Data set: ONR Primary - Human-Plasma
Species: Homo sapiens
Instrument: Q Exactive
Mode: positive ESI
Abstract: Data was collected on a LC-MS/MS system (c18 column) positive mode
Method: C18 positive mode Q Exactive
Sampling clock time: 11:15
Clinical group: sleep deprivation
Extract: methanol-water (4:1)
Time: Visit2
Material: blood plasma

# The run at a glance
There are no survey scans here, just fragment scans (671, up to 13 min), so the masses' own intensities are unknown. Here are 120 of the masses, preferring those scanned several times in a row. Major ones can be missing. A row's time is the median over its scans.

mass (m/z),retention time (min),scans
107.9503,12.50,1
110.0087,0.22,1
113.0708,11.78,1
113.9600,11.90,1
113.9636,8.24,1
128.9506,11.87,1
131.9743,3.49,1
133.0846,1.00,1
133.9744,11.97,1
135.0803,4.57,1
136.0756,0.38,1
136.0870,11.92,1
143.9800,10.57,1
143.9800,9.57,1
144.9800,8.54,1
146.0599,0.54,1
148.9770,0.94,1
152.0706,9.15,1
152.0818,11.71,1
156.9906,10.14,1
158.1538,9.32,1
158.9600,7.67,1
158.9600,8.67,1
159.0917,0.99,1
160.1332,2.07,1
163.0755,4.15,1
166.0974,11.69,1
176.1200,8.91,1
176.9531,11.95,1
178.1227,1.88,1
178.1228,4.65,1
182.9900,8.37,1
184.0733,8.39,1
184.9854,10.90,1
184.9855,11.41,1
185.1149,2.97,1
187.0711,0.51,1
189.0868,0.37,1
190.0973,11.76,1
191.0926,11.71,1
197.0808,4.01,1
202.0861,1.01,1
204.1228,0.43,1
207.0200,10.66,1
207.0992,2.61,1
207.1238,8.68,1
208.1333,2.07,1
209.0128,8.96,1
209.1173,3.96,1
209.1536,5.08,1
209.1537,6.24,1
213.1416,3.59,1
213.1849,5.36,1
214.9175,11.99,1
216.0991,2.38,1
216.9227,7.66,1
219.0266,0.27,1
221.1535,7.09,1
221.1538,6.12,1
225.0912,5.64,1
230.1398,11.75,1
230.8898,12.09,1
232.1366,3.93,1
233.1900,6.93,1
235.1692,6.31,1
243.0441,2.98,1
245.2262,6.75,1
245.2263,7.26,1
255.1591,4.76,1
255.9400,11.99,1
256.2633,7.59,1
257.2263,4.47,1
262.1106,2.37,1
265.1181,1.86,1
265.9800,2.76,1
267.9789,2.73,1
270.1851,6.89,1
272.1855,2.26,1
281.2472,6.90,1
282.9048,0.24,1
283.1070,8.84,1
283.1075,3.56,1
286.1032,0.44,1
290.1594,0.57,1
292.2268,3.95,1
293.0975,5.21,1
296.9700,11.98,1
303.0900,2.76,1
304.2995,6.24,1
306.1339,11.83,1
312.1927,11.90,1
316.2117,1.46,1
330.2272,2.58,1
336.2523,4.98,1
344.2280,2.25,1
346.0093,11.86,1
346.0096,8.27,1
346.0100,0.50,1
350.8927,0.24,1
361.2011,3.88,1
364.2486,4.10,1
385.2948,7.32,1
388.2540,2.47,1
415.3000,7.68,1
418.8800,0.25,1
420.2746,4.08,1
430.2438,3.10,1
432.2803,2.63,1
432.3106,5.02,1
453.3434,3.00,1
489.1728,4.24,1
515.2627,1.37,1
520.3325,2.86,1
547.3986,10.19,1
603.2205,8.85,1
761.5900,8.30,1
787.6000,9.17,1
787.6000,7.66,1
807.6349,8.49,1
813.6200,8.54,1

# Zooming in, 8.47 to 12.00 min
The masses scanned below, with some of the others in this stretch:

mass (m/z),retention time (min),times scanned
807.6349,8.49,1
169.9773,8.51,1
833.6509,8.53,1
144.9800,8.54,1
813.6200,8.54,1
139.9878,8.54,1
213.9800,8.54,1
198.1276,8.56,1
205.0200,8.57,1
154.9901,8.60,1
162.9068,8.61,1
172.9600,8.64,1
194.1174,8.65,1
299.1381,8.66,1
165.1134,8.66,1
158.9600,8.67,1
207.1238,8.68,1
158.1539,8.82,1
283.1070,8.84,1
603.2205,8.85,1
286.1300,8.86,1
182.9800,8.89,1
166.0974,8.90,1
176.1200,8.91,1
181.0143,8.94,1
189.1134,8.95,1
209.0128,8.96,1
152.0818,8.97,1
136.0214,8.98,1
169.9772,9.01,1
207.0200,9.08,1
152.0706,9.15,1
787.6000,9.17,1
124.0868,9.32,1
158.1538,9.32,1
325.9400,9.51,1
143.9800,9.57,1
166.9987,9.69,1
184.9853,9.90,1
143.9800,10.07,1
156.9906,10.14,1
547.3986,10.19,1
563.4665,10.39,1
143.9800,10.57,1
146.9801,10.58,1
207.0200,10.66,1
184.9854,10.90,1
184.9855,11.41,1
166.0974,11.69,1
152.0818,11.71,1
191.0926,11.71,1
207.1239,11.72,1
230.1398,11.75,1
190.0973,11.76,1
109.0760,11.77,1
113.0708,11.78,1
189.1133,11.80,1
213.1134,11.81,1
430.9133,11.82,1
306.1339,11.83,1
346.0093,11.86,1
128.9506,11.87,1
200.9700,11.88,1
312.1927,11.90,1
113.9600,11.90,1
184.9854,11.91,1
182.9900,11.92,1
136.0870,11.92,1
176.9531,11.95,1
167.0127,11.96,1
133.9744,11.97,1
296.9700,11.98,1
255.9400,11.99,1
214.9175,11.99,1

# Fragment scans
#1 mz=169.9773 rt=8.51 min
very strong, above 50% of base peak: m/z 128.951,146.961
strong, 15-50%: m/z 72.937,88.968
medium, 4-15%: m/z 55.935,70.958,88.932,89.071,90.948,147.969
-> Likely inorganic or metal-containing ion. Confidence 0.80.

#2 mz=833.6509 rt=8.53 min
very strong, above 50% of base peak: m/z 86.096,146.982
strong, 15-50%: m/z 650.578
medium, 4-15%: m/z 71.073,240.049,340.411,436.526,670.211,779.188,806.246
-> C47H91N2NaO6P+; most likely C47H91N2O6P as [M+Na]+. No structure assigned. Confidence 0.72.
Fragment ions: 86.096 C5H12N+; 146.982 C2H5NaO4P+

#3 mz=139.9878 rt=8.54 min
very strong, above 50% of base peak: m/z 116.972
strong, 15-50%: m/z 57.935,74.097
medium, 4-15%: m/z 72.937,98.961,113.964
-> Likely inorganic or metal-containing ion. Confidence 0.80.

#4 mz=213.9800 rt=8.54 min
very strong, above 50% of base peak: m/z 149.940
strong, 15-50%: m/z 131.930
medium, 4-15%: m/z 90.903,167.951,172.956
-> Likely inorganic or metal-containing ion. Confidence 0.80.

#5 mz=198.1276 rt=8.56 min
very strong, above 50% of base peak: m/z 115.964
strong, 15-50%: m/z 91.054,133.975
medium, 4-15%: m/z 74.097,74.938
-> Composition C14H16N+; not identified further. Some main peaks are unassigned, so the spectrum may be mixed.

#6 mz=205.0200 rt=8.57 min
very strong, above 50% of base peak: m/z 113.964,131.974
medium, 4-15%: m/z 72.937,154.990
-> Likely inorganic or metal-containing ion. Confidence 0.80.

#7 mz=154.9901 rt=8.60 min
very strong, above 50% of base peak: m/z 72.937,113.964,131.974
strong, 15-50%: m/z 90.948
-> Likely inorganic or metal-containing ion. Confidence 0.80.

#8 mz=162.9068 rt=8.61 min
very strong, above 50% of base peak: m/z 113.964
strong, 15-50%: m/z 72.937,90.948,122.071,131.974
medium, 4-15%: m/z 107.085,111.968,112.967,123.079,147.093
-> Likely inorganic or metal-containing ion. Confidence 0.80.

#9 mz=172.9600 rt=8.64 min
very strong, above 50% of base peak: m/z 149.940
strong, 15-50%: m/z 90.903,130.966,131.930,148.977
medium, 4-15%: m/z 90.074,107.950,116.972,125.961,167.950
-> Likely inorganic or metal-containing ion. Confidence 0.80.

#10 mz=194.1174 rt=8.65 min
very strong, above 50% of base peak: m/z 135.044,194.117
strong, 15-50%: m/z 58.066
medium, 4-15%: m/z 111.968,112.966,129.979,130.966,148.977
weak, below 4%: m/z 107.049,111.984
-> [M]+ of C11H16NO2; best candidate, uncertain: (4-carboxyphenyl)methyl-trimethylazanium, C[N+](C)(C)Cc1ccc(C(=O)O)cc1. Confidence 0.53.
Fragment ions: 58.066 C3H8N+; 107.049 C7H7O+; 135.044 C8H7O2+; 194.117 C11H16NO2+ (precursor)
Candidates for C11H16NO2 [M]+, with the chance of each: 53% (4-carboxyphenyl)methyl-trimethylazanium, C[N+](C)(C)Cc1ccc(C(=O)O)cc1; 47% other

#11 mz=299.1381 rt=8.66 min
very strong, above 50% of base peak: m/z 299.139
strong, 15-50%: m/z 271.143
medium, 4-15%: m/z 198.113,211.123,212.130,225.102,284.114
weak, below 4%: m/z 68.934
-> Tentative composition C17H19N2O3+. A better scan would help confirm this. Confidence 0.82.
Fragment ions: 211.123 C14H15N2+; 212.130 C14H16N2+•; 225.102 C14H13N2O+; 271.143 C16H19N2O2+; 299.139 C17H19N2O3+ (precursor)

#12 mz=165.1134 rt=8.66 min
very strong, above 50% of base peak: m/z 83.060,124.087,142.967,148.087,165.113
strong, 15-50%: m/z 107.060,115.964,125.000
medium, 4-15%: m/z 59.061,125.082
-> Tentative composition C8H13N4+. Confidence 0.80.
Fragment ions: 59.061 C2H7N2+; 83.060 C4H7N2+; 107.060 C6H7N2+; 124.087 C6H10N3+; 125.082 C5H9N4+; 148.087 C8H10N3+; 165.113 C8H13N4+ (precursor)

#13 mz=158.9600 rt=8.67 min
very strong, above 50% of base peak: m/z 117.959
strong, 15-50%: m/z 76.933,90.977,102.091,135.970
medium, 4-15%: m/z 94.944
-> Likely inorganic or metal-containing ion. Confidence 0.80.

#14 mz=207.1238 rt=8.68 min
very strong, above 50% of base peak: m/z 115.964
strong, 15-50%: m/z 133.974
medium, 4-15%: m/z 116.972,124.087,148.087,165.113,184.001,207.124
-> Tentative composition C10H15N4O+. Another ion of the same compound would help confirm this. Some main peaks are unassigned, so the spectrum may be mixed.

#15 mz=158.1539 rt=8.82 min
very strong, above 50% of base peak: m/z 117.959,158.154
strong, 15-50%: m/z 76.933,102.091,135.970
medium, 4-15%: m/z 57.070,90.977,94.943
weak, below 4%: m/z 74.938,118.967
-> C9H20NO+; most likely C9H19NO as [M+H]+. No structure assigned.

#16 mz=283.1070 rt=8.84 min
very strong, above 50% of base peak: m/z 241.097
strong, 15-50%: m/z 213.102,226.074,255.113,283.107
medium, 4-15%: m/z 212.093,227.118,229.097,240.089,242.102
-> C16H15N2O3+; most likely C16H14N2O3 as [M+H]+. No structure assigned. A better scan would help confirm this. Confidence 0.70.
Fragment ions: 213.102 C13H13N2O+; 226.074 C13H10N2O2+•; 227.118 C14H15N2O+; 229.097 C13H13N2O2+; 240.089 C14H12N2O2+•; 241.097 C14H13N2O2+; 255.113 C15H15N2O2+; 283.107 C16H15N2O3+ (precursor)

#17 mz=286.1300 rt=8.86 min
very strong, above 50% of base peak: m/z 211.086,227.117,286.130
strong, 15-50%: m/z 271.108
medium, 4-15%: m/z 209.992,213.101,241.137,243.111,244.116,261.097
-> Likely metal adduct ion. Confidence 0.52.

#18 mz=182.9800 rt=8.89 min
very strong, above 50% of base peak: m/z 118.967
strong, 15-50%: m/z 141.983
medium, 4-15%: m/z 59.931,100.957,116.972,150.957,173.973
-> Likely inorganic or metal-containing ion. Confidence 0.80.

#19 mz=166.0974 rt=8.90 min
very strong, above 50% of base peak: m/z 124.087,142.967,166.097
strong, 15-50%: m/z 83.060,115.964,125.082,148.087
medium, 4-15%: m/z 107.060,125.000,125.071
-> C8H12N3O+; most likely C8H11N3O as [M+H]+. No structure assigned. Confidence 0.81.
Fragment ions: 83.060 C4H7N2+; 107.060 C6H7N2+; 124.087 C6H10N3+; 125.071 C6H9N2O+; 148.087 C8H10N3+; 166.097 C8H12N3O+ (precursor)

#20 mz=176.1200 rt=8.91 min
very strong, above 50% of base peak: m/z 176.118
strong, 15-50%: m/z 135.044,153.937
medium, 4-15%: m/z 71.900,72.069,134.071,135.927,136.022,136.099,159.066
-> Likely inorganic or metal-containing ion. A better scan would help confirm this. Confidence 0.78.

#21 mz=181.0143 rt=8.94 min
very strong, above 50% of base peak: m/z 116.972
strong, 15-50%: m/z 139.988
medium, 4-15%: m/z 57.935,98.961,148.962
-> Likely inorganic or metal-containing ion. Confidence 0.80.

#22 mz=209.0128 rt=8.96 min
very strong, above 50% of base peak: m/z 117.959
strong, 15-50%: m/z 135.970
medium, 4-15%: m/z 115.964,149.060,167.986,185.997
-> Likely inorganic or metal-containing ion. Confidence 0.80.

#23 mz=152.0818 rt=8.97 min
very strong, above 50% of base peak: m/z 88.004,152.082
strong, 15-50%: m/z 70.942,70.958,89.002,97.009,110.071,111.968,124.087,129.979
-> Tentative composition C7H10N3O+.

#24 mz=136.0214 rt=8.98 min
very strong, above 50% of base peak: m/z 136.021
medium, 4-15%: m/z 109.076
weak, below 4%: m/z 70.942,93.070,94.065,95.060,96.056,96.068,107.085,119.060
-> Unknown.

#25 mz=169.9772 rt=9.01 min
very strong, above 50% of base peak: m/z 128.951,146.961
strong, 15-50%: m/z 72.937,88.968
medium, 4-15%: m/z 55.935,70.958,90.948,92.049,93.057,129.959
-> Likely inorganic or metal-containing ion. Confidence 0.80.

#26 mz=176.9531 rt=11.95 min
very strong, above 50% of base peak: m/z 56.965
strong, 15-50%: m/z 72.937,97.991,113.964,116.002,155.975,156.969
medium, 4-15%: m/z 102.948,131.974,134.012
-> Likely inorganic or metal-containing ion. Confidence 0.80.

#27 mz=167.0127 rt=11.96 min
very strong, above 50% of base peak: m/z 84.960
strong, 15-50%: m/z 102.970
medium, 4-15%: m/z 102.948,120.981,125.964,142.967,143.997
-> Likely inorganic or metal-containing ion. Confidence 0.80.

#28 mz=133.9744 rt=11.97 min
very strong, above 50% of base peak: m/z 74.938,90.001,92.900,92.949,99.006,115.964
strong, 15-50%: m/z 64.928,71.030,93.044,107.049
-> Losses from the precursor: H2O to 115.964.

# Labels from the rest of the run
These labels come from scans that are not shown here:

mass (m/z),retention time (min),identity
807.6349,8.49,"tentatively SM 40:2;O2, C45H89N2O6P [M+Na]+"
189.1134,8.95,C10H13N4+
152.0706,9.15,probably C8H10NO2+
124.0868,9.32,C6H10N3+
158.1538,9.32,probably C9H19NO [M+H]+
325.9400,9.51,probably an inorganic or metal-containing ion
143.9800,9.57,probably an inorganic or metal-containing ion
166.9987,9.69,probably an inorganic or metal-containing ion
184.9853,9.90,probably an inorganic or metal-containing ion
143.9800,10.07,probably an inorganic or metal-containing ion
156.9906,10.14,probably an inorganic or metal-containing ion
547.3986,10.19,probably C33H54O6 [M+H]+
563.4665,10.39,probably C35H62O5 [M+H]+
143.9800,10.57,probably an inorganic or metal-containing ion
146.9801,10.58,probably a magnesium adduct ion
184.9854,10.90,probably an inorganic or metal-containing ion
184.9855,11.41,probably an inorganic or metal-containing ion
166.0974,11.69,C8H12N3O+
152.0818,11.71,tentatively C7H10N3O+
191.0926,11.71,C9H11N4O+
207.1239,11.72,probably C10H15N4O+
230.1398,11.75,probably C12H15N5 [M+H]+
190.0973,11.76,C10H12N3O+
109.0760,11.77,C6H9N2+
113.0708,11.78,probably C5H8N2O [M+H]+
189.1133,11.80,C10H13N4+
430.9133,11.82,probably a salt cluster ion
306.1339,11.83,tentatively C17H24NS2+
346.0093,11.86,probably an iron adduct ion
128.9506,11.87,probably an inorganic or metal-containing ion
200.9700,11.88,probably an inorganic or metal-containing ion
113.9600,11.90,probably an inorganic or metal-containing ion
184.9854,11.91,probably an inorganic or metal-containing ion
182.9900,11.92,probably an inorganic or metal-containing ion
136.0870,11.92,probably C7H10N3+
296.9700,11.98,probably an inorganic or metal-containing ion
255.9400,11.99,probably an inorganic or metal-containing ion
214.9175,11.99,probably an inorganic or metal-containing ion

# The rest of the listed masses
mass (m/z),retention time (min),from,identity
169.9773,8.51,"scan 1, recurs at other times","probably an inorganic or metal-containing ion (perhaps background, or a peak's tail)"
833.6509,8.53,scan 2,probably C47H91N2O6P [M+Na]+
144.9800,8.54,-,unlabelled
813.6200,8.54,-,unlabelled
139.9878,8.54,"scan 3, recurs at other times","probably an inorganic or metal-containing ion (perhaps background, or a peak's tail)"
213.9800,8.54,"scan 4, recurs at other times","probably an inorganic or metal-containing ion (perhaps background, or a peak's tail)"
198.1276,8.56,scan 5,probably C14H16N+ (the spectrum may be mixed)
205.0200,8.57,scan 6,probably an inorganic or metal-containing ion
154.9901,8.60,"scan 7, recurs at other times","probably an inorganic or metal-containing ion (perhaps background, or a peak's tail)"
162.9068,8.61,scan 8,probably an inorganic or metal-containing ion
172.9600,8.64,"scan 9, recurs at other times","probably an inorganic or metal-containing ion (perhaps background, or a peak's tail)"
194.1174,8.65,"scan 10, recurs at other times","tentatively (4-carboxyphenyl)methyl-trimethylazanium, C11H16NO2 [M]+, usually a lab contaminant (perhaps background, or a peak's tail)"
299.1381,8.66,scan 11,tentatively C17H19N2O3+
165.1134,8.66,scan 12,tentatively C8H13N4+
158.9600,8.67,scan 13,probably an inorganic or metal-containing ion
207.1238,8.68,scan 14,tentatively C10H15N4O+ (the spectrum may be mixed)
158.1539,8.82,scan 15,probably C9H19NO [M+H]+
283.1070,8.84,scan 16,probably C16H14N2O3 [M+H]+
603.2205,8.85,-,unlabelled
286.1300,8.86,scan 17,probably a metal adduct ion
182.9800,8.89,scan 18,probably an inorganic or metal-containing ion
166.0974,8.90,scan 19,probably C8H11N3O [M+H]+
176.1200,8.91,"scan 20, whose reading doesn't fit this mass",unlabelled
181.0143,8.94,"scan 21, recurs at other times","probably an inorganic or metal-containing ion (perhaps background, or a peak's tail)"
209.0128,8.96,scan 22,probably an inorganic or metal-containing ion
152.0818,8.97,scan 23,tentatively C7H10N3O+
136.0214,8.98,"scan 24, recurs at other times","unlabelled (perhaps background, or a peak's tail)"
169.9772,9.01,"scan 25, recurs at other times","probably an inorganic or metal-containing ion (perhaps background, or a peak's tail)"
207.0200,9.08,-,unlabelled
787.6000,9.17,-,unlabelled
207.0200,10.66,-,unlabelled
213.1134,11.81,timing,probably [M+H-NH3]+ of the molecule that gives 230.1398 (C12H15N5)
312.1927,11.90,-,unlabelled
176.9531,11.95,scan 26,probably an inorganic or metal-containing ion
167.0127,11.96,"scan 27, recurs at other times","probably an inorganic or metal-containing ion (perhaps background, or a peak's tail)"
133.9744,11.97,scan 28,unlabelled

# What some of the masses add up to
- At 11.75 min, 2 masses probably come from one molecule, C12H15N5: 230.1398 [M+H]+ and 213.1134 [M+H-NH3]+.